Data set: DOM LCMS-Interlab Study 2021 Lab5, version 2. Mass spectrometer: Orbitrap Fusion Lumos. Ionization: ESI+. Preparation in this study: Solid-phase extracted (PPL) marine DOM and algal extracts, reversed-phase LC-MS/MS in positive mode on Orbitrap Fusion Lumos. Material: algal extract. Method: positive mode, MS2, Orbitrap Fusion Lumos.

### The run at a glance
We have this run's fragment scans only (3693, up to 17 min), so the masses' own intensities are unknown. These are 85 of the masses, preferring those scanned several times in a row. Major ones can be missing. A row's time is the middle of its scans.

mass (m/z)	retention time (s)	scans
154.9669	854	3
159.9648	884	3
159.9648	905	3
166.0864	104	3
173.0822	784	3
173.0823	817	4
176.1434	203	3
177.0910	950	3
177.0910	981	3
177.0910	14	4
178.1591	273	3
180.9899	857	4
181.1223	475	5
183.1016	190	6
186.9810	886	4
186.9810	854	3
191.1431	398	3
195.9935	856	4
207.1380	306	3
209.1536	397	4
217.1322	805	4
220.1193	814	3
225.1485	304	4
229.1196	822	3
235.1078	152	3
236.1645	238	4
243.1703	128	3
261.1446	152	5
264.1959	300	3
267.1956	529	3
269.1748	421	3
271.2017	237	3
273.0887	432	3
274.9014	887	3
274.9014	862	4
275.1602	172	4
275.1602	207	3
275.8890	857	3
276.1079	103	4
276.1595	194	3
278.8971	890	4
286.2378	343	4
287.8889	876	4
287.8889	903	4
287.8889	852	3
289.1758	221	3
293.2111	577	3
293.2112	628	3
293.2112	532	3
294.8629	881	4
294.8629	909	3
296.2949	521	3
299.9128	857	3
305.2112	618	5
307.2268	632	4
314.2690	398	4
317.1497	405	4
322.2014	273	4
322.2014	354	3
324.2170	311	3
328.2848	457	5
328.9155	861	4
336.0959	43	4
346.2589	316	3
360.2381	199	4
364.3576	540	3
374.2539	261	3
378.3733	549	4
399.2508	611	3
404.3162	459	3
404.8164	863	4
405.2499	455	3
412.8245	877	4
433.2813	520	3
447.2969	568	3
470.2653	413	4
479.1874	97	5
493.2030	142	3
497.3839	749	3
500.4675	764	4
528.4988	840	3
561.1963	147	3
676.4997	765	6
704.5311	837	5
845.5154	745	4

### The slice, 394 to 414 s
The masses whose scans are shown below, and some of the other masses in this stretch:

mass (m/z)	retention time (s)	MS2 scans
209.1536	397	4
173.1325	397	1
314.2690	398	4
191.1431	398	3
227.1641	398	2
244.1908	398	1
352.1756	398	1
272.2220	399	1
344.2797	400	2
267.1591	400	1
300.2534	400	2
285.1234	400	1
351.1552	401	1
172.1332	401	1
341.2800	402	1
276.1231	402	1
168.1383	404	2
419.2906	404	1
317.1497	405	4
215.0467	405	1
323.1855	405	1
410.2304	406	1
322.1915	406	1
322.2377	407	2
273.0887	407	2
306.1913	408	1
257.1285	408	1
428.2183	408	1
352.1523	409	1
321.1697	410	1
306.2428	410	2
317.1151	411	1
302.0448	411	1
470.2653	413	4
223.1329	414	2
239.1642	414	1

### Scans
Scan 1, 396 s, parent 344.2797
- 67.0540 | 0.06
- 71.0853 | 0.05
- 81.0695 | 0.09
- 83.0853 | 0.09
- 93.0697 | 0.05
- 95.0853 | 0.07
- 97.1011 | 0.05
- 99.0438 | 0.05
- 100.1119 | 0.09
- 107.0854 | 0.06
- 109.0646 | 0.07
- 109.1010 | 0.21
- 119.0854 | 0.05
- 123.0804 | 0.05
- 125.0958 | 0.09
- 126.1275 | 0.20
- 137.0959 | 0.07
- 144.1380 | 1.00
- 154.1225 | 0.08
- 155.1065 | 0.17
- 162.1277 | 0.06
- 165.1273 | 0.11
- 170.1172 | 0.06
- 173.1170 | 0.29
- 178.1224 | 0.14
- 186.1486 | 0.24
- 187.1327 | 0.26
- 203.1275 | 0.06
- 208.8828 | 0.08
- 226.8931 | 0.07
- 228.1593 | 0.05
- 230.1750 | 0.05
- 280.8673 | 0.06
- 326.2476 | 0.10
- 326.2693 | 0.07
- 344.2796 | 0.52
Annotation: Best ion formula, uncertain: C19H38NO4+. Confidence 0.61.
Peak formulas, by exact mass:
- 344.2796: C19H38NO4+ (precursor)
- 326.2693: C19H36NO3+ loss of H2O
- 230.1750: C12H24NO3+
- 228.1593: C12H22NO3+
- 203.1275: C10H19O4+
- 187.1327: C10H19O3+
- 186.1486: C10H20NO2+
- 178.1224: C11H16NO+
- 173.1170: C9H17O3+
- 170.1172: C9H16NO2+
- 165.1273: C11H17O+
- 162.1277: C11H16N+
- 155.1065: C9H15O2+
- 154.1225: C9H16NO+
- 144.1380: C8H18NO+
- 137.0959: C9H13O+
- 126.1275: C8H16N+
- 125.0958: C8H13O+
- 123.0804: C8H11O+
- 119.0854: C9H11+
- 109.1010: C8H13+
- 109.0646: C7H9O+
- 107.0854: C8H11+
- 100.1119: C6H14N+
- 99.0438: C5H7O2+
- 97.1011: C7H13+
- 95.0853: C7H11+
- 93.0697: C7H9+
- 83.0853: C6H11+
- 81.0695: C6H9+
- 71.0853: C5H11+
- 67.0540: C5H7+

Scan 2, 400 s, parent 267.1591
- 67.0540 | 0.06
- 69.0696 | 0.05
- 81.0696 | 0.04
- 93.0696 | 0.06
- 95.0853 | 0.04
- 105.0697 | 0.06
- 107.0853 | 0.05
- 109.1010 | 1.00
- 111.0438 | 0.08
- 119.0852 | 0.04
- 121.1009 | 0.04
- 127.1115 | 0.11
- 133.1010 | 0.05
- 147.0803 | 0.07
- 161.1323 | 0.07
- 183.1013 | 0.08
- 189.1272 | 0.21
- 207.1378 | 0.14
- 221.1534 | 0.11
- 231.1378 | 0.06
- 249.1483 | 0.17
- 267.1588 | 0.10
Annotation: Ion formula C15H23O4+; adduct and structure open. Confidence 1.00.
Peak formulas, by exact mass:
- 267.1588: C15H23O4+ (precursor)
- 249.1483: C15H21O3+ loss of H2O
- 231.1378: C15H19O2+ loss of 2 H2O
- 221.1534: C14H21O2+ loss of CH2O2
- 207.1378: C13H19O2+ loss of C2H4O2
- 189.1272: C13H17O+ loss of C2H6O3
- 183.1013: C10H15O3+ loss of C5H8O
- 161.1323: C12H17+
- 147.0803: C10H11O+
- 133.1010: C10H13+
- 127.1115: C8H15O+
- 121.1009: C9H13+
- 119.0852: C9H11+
- 111.0438: C6H7O2+
- 109.1010: C8H13+
- 107.0853: C8H11+
- 105.0697: C8H9+
- 95.0853: C7H11+
- 93.0696: C7H9+
- 81.0696: C6H9+
- 69.0696: C5H9+
- 67.0540: C5H7+

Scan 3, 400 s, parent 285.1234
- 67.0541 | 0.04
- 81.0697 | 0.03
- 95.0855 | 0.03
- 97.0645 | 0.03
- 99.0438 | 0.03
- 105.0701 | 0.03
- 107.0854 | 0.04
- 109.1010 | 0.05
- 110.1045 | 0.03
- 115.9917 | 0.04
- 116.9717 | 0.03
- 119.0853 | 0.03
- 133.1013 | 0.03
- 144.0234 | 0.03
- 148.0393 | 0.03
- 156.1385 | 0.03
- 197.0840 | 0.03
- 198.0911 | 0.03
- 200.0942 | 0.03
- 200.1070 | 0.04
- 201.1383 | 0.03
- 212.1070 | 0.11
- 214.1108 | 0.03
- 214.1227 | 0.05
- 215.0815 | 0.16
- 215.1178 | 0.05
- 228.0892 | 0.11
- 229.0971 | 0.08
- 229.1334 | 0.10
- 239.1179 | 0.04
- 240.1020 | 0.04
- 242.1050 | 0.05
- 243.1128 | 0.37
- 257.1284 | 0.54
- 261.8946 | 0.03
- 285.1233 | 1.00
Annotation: Ion formula C16H17N2O3+; adduct and structure open. Confidence 0.99.
Peak formulas, by exact mass:
- 285.1233: C16H17N2O3+ (precursor)
- 257.1284: C15H17N2O2+ loss of CO
- 243.1128: C14H15N2O2+ loss of C2H2O
- 240.1020: C15H14NO2+ loss of CH3NO
- 239.1179: C15H15N2O+ loss of CH2O2
- 229.1334: C14H17N2O+ loss of C2O2
- 229.0971: C13H13N2O2+ loss of C3H4O
- 228.0892: C13H12N2O2+•
- 215.1178: C13H15N2O+ loss of C3H2O2
- 215.0815: C12H11N2O2+ loss of C4H6O
- 214.1227: C14H16NO+ loss of C2HNO2
- 212.1070: C14H14NO+ loss of C2H3NO2
- 201.1383: C13H17N2+ loss of C3O3
- 200.1070: C13H14NO+ loss of C3H3NO2
- 198.0911: C13H12NO+ loss of C3H5NO2
- 148.0393: C8H6NO2+
- 133.1013: C10H13+
- 119.0853: C9H11+
- 109.1010: C8H13+
- 107.0854: C8H11+
- 105.0701: C8H9+
- 99.0438: C5H7O2+
- 97.0645: C6H9O+
- 95.0855: C7H11+
- 81.0697: C6H9+
- 67.0541: C5H7+

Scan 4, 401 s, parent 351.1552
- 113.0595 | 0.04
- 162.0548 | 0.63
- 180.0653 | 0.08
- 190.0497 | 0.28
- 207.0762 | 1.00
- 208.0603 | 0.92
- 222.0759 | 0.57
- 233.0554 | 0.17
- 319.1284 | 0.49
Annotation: Best ion formula, uncertain: C17H23N2O6+. Confidence 0.84.
Peak formulas, by exact mass:
- 319.1284: C16H19N2O5+ loss of CH4O
- 233.0554: C11H9N2O4+
- 222.0759: C11H12NO4+
- 208.0603: C10H10NO4+
- 207.0762: C10H11N2O3+
- 190.0497: C10H8NO3+
- 180.0653: C9H10NO3+
- 162.0548: C9H8NO2+
- 113.0595: C6H9O2+

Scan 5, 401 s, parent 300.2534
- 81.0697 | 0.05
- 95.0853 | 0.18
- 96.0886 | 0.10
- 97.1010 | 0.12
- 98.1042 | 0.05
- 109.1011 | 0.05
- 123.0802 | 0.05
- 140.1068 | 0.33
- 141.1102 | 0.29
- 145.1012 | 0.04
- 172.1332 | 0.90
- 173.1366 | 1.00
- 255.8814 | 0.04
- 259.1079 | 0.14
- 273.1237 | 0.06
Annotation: Ion formula C17H34NO3+; adduct and structure open. A better scan would help confirm this. Confidence 0.93.
Peak formulas, by exact mass:
- 172.1332: C9H18NO2+
- 145.1012: C11H13+
- 140.1068: C8H14NO+
- 123.0802: C8H11O+
- 109.1011: C8H13+
- 97.1010: C7H13+
- 95.0853: C7H11+
- 81.0697: C6H9+

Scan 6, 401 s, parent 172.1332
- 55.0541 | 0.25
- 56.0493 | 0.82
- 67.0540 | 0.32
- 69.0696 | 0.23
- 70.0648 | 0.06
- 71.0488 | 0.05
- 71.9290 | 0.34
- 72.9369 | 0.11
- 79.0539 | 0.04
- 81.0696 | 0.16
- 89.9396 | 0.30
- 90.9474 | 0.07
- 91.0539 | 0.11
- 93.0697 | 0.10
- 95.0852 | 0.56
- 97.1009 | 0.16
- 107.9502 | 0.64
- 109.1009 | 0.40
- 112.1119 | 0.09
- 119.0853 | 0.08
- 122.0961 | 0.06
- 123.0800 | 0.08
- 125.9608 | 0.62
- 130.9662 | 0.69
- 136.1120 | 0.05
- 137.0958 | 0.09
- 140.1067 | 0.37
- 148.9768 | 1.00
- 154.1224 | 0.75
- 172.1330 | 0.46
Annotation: Ion formula C9H18NO2+; adduct and structure open. Confidence 1.00.
Peak formulas, by exact mass:
- 172.1330: C9H18NO2+ (precursor)
- 154.1224: C9H16NO+ loss of H2O
- 140.1067: C8H14NO+ loss of CH4O
- 137.0958: C9H13O+ loss of H2O + NH3
- 136.1120: C9H14N+ loss of 2 H2O
- 123.0800: C8H11O+
- 122.0961: C8H12N+
- 119.0853: C9H11+ loss of 2 H2O + NH3
- 112.1119: C7H14N+ loss of C2H4O2
- 109.1009: C8H13+ loss of CH5NO2
- 97.1009: C7H13+ loss of C2H5NO2
- 95.0852: C7H11+ loss of C2H7NO2
- 93.0697: C7H9+
- 91.0539: C7H7+
- 81.0696: C6H9+ loss of C3H9NO2
- 79.0539: C6H7+
- 71.0488: C4H7O+
- 70.0648: C4H8N+
- 69.0696: C5H9+
- 67.0540: C5H7+
- 56.0493: C3H6N+
- 55.0541: C4H7+

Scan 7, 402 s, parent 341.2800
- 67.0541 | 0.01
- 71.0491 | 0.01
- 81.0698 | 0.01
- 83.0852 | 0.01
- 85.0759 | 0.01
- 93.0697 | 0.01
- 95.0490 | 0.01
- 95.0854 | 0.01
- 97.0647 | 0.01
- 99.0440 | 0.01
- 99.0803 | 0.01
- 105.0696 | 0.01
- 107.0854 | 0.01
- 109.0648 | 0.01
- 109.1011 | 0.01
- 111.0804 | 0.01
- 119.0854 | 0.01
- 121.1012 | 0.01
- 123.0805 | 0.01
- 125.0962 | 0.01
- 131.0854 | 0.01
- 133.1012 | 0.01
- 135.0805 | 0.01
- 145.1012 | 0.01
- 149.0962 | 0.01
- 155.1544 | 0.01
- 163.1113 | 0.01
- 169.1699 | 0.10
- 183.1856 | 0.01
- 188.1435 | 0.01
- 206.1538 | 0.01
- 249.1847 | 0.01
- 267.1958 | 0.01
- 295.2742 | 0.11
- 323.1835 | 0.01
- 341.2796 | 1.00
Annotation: Ion formula C19H37N2O3+; adduct and structure open. Another ion of the same compound would help confirm this. Confidence 0.90.
Peak formulas, by exact mass:
- 341.2796: C19H37N2O3+ (precursor)
- 295.2742: C18H35N2O+ loss of CH2O2
- 267.1958: C16H27O3+ loss of C3H10N2
- 249.1847: C16H25O2+
- 183.1856: C11H23N2+
- 169.1699: C10H21N2+
- 163.1113: C11H15O+
- 155.1544: C9H19N2+
- 149.0962: C10H13O+
- 145.1012: C11H13+
- 135.0805: C9H11O+
- 133.1012: C10H13+
- 131.0854: C10H11+
- 125.0962: C8H13O+
- 123.0805: C8H11O+
- 121.1012: C9H13+
- 119.0854: C9H11+
- 111.0804: C7H11O+
- 109.1011: C8H13+
- 109.0648: C7H9O+
- 107.0854: C8H11+
- 105.0696: C8H9+
- 99.0803: C6H11O+
- 99.0440: C5H7O2+
- 97.0647: C6H9O+
- 95.0854: C7H11+
- 95.0490: C6H7O+
- 93.0697: C7H9+
- 85.0759: C4H9N2+
- 83.0852: C6H11+
- 81.0698: C6H9+
- 71.0491: C4H7O+
- 67.0541: C5H7+

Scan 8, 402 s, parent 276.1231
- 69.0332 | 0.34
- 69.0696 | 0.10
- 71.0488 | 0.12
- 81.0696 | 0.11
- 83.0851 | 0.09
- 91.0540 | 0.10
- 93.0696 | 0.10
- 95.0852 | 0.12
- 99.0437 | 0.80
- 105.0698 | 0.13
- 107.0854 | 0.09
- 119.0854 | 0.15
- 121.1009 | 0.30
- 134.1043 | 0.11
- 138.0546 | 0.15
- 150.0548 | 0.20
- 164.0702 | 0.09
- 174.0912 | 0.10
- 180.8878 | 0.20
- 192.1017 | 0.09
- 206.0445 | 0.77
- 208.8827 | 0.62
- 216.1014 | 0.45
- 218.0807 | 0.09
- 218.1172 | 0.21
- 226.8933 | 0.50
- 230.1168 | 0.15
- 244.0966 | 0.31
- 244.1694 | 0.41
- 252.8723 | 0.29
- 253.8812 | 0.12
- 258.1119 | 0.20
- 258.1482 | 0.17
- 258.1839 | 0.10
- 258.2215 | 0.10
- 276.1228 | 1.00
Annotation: Ion formula C15H18NO4+; adduct and structure open. Confidence 0.99.
Peak formulas, by exact mass:
- 276.1228: C15H18NO4+ (precursor)
- 258.1119: C15H16NO3+ loss of H2O
- 244.0966: C14H14NO3+ loss of CH4O
- 230.1168: C14H16NO2+ loss of CH2O2
- 218.1172: C13H16NO2+ loss of C2H2O2
- 218.0807: C12H12NO3+ loss of C3H6O
- 216.1014: C13H14NO2+ loss of C2H4O2
- 206.0445: C10H8NO4+ loss of C5H10
- 192.1017: C11H14NO2+ loss of C4H4O2
- 174.0912: C11H12NO+
- 164.0702: C9H10NO2+
- 150.0548: C8H8NO2+
- 138.0546: C7H8NO2+
- 121.1009: C9H13+
- 119.0854: C9H11+
- 107.0854: C8H11+
- 105.0698: C8H9+
- 99.0437: C5H7O2+
- 95.0852: C7H11+
- 93.0696: C7H9+
- 91.0540: C7H7+
- 83.0851: C6H11+
- 81.0696: C6H9+
- 71.0488: C4H7O+
- 69.0696: C5H9+
- 69.0332: C4H5O+

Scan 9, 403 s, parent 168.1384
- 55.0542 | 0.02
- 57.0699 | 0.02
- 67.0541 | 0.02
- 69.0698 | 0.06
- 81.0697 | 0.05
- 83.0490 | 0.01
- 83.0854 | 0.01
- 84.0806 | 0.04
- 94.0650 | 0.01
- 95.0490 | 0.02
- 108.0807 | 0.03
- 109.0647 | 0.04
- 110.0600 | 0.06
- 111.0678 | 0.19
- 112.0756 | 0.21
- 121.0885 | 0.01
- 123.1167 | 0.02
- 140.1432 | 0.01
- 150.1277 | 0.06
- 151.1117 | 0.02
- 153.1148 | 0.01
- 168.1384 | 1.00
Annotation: Ion formula C10H18NO+; adduct and structure open. Confidence 1.00.
Peak formulas, by exact mass:
- 168.1384: C10H18NO+ (precursor)
- 151.1117: C10H15O+ loss of NH3
- 150.1277: C10H16N+ loss of H2O
- 140.1432: C9H18N+ loss of CO
- 123.1167: C9H15+ loss of CH3NO
- 112.0756: C6H10NO+ loss of C4H8
- 110.0600: C6H8NO+ loss of C4H10
- 109.0647: C7H9O+ loss of C3H9N
- 108.0807: C7H10N+ loss of C3H8O
- 95.0490: C6H7O+ loss of C4H11N
- 94.0650: C6H8N+ loss of C4H10O
- 84.0806: C5H10N+ loss of C5H8O
- 83.0854: C6H11+ loss of C4H7NO
- 83.0490: C5H7O+ loss of C5H11N
- 81.0697: C6H9+ loss of C4H9NO
- 69.0698: C5H9+ loss of C5H9NO
- 67.0541: C5H7+
- 57.0699: C4H9+
- 55.0542: C4H7+

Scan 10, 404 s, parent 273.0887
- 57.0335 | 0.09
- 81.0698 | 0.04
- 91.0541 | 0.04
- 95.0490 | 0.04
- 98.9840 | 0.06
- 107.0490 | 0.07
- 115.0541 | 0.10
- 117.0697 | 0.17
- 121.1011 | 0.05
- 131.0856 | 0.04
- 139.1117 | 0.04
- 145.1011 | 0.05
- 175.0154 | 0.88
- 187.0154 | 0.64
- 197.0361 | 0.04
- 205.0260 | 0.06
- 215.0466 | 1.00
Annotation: Best ion formula, uncertain: C12H18O5P+. Confidence 0.78.
Peak formulas, by exact mass:
- 215.0466: C9H12O4P+ loss of C3H6O
- 205.0260: C7H10O5P+ loss of C5H8
- 197.0361: C9H10O3P+ loss of C3H8O2
- 187.0154: C7H8O4P+ loss of C5H10O
- 175.0154: C6H8O4P+ loss of C6H10O
- 145.1011: C11H13+
- 139.1117: C9H15O+
- 131.0856: C10H11+
- 121.1011: C9H13+
- 117.0697: C9H9+
- 115.0541: C9H7+
- 107.0490: C7H7O+
- 98.9840: H4O4P+
- 95.0490: C6H7O+
- 91.0541: C7H7+
- 81.0698: C6H9+
- 57.0335: C3H5O+

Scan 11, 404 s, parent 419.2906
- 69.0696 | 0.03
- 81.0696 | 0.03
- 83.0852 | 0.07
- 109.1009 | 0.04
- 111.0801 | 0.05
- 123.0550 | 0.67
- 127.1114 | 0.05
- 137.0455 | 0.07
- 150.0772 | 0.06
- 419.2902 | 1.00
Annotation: Best ion formula, uncertain: C24H39N2O4+. Confidence 0.65.
Peak formulas, by exact mass:
- 419.2902: C24H39N2O4+ (precursor)
- 127.1114: C8H15O+
- 123.0550: C6H7N2O+
- 111.0801: C7H11O+
- 109.1009: C8H13+
- 83.0852: C6H11+
- 81.0696: C6H9+
- 69.0696: C5H9+

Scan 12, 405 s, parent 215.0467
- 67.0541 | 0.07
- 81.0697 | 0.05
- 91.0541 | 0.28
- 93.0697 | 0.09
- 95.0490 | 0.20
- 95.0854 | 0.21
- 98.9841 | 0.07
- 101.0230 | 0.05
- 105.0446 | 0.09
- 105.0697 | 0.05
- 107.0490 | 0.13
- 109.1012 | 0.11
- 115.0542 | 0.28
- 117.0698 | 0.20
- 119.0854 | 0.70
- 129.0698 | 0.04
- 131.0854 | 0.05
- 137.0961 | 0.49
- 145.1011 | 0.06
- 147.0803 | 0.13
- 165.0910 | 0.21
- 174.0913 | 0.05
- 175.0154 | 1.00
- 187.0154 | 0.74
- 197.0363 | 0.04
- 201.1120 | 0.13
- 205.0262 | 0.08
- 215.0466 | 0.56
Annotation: Likely formula C9H11O4P ([M+H]+, ion C9H12O4P+). A better scan would help confirm this. Confidence 0.84.
Peak formulas, by exact mass:
- 215.0466: C9H12O4P+ (precursor)
- 197.0363: C9H10O3P+ loss of H2O
- 187.0154: C7H8O4P+ loss of C2H4
- 175.0154: C6H8O4P+ loss of C3H4
- 119.0854: C9H11+ loss of HO4P
- 117.0698: C9H9+ loss of H3PO4
- 115.0542: C9H7+
- 107.0490: C7H7O+
- 105.0697: C8H9+
- 98.9841: H4O4P+
- 95.0854: C7H11+
- 95.0490: C6H7O+
- 93.0697: C7H9+
- 91.0541: C7H7+
- 81.0697: C6H9+
- 67.0541: C5H7+

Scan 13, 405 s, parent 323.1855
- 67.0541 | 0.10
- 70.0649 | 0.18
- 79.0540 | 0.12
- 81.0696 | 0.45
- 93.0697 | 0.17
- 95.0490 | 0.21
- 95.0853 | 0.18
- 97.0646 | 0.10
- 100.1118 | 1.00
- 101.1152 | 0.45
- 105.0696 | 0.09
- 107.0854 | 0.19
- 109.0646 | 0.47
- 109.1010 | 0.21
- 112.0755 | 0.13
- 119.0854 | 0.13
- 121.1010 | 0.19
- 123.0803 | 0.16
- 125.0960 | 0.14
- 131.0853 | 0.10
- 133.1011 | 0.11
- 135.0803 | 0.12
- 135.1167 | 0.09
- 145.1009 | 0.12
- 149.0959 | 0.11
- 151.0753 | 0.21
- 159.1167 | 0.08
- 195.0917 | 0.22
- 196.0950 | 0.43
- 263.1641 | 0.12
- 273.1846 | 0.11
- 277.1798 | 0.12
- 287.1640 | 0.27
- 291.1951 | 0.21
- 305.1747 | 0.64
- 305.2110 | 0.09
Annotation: Neutral losses: H2O to 305.1747, 2 H2O to 287.1640, CH2O2 to 277.1798, C2H4O2 to 263.1641. Low-mass fragments fit 159.1167 C12H15+, 151.0753 C9H11O2+, 149.0959 C10H13O+, 145.1009 C11H13+, 135.1167 C10H15+, 135.0803 C9H11O+, 133.1011 C10H13+, 131.0853 C10H11+, 125.0960 C8H13O+, 123.0803 C8H11O+, 121.1010 C9H13+, 119.0854 C9H11+, 112.0755 C6H10NO+, 109.1010 C8H13+, 109.0646 C7H9O+, 107.0854 C8H11+, 105.0696 C8H9+, 100.1118 C6H14N+, 97.0646 C6H9O+, 95.0853 C7H11+, 95.0490 C6H7O+, 93.0697 C7H9+, 81.0696 C6H9+, 79.0540 C6H7+, 70.0649 C4H8N+, 67.0541 C5H7+. Often a marker: 70.0649 (proline immonium); isomers are possible.

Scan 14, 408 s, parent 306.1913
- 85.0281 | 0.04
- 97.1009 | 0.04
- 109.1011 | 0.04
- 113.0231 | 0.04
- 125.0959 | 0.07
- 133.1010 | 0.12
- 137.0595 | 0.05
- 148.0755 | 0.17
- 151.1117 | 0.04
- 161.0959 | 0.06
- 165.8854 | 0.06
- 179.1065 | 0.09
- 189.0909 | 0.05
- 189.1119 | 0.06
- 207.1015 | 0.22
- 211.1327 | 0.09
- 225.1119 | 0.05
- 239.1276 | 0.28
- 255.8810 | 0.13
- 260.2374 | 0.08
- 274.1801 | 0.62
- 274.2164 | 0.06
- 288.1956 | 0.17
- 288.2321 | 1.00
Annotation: Best ion formula, uncertain: C14H28NO6+. Another ion of the same compound would help confirm this.

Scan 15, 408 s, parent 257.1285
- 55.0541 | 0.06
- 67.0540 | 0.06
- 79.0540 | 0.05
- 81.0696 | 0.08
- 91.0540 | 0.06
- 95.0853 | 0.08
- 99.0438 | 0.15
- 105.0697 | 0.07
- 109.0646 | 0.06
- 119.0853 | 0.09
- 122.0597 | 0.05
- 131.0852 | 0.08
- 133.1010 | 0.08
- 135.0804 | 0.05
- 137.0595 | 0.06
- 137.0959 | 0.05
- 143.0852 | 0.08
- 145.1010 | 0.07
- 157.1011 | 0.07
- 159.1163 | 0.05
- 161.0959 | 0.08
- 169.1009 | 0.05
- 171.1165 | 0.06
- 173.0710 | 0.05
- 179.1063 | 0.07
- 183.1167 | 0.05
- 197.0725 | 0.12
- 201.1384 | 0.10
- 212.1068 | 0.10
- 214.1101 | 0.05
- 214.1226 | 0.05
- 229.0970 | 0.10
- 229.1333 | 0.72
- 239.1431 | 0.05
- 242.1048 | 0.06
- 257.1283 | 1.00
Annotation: Best ion formula, uncertain: C15H17N2O2+. Confidence 0.79.
Peak formulas, by exact mass:
- 257.1283: C15H17N2O2+ (precursor)
- 229.1333: C14H17N2O+ loss of CO
- 229.0970: C13H13N2O2+ loss of C2H4
- 214.1226: C14H16NO+ loss of HNCO
- 212.1068: C14H14NO+ loss of CH3NO
- 201.1384: C13H17N2+ loss of C2O2
- 183.1167: C14H15+ loss of CH2N2O2
- 179.1063: C11H15O2+ loss of C4H2N2
- 173.0710: C10H9N2O+ loss of C5H8O
- 171.1165: C13H15+ loss of C2H2N2O2
- 169.1009: C13H13+ loss of C2H4N2O2
- 161.0959: C11H13O+ loss of C4H4N2O
- 159.1163: C12H15+ loss of C3H2N2O2
- 157.1011: C12H13+
- 145.1010: C11H13+
- 143.0852: C11H11+
- 137.0959: C9H13O+
- 137.0595: C8H9O2+
- 135.0804: C9H11O+
- 133.1010: C10H13+
- 131.0852: C10H11+
- 122.0597: C7H8NO+
- 119.0853: C9H11+
- 109.0646: C7H9O+
- 105.0697: C8H9+
- 99.0438: C5H7O2+
- 95.0853: C7H11+
- 91.0540: C7H7+
- 81.0696: C6H9+
- 79.0540: C6H7+
- 67.0540: C5H7+
- 55.0541: C4H7+

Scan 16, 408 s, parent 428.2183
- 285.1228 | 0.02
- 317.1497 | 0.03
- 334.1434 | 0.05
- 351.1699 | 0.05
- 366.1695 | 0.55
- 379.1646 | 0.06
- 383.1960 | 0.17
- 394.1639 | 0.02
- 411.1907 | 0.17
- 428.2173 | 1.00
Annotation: Ion formula C23H30N3O5+; adduct and structure open. Confidence 1.00.
Peak formulas, by exact mass:
- 428.2173: C23H30N3O5+ (precursor)
- 411.1907: C23H27N2O5+ loss of NH3
- 383.1960: C22H27N2O4+ loss of CH3NO
- 379.1646: C22H23N2O4+
- 366.1695: C22H24NO4+ loss of CH6N2O
- 351.1699: C21H23N2O3+ loss of C2H7NO2
- 334.1434: C21H20NO3+
- 317.1497: C17H21N2O4+
- 285.1228: C16H17N2O3+

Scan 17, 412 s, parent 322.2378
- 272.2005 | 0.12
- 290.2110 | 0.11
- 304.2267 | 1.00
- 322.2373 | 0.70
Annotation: Likely formula C19H31NO3 ([M+H]+, ion C19H32NO3+). Confidence 0.96.
Peak formulas, by exact mass:
- 322.2373: C19H32NO3+ (precursor)
- 304.2267: C19H30NO2+ loss of H2O
- 290.2110: C18H28NO2+ loss of CH4O
- 272.2005: C18H26NO+
Chance of each structure for C19H31NO3 [M+H]+:
- 0.10 Penicolinate D, COC(=O)c1ccc(CCCCCCCCCCC(C)O)cn1
- 0.03 CCCCCCCCC1CCC(O)c2[nH]c(C)c(OC)c(=O)c21
- 0.87 none of these

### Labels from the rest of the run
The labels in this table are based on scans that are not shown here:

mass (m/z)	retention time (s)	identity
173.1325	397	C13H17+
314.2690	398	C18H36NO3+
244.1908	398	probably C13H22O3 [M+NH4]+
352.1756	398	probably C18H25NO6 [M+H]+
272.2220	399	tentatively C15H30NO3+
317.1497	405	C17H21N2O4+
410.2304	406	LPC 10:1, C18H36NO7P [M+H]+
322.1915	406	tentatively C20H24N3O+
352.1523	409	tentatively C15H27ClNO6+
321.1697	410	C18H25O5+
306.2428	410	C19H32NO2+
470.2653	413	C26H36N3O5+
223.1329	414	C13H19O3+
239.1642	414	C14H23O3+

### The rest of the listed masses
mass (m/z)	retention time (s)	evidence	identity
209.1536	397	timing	probably [M+H-H2O]+ of the molecule that gives 244.1908 (C13H22O3)
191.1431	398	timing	probably [M+H-2H2O]+ of the molecule that gives 244.1908 (C13H22O3)
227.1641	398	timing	probably [M+H]+ of the molecule that gives 244.1908 (C13H22O3)
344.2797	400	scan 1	tentatively C19H38NO4+
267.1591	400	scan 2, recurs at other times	C15H23O4+ (perhaps background, or a peak's tail)
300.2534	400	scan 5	probably C17H34NO3+
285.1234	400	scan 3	C16H17N2O3+
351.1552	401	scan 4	tentatively C17H23N2O6+
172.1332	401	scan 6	C9H18NO2+
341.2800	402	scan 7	probably C19H37N2O3+
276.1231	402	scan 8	C15H18NO4+
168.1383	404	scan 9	C10H18NO+
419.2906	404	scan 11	tentatively C24H39N2O4+
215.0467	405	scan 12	probably C9H11O4P [M+H]+
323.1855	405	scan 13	unknown
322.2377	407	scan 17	probably C19H31NO3 [M+H]+
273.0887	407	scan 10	tentatively C12H18O5P+
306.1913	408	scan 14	tentatively C14H28NO6+
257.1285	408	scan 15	tentatively C15H17N2O2+
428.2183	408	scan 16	C23H30N3O5+
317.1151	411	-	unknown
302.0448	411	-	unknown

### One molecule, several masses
- At 398 s, 4 masses probably come from one molecule, C13H22O3: 244.1908 [M+NH4]+, 227.1641 [M+H]+, 209.1536 [M+H-H2O]+ and 191.1431 [M+H-2H2O]+.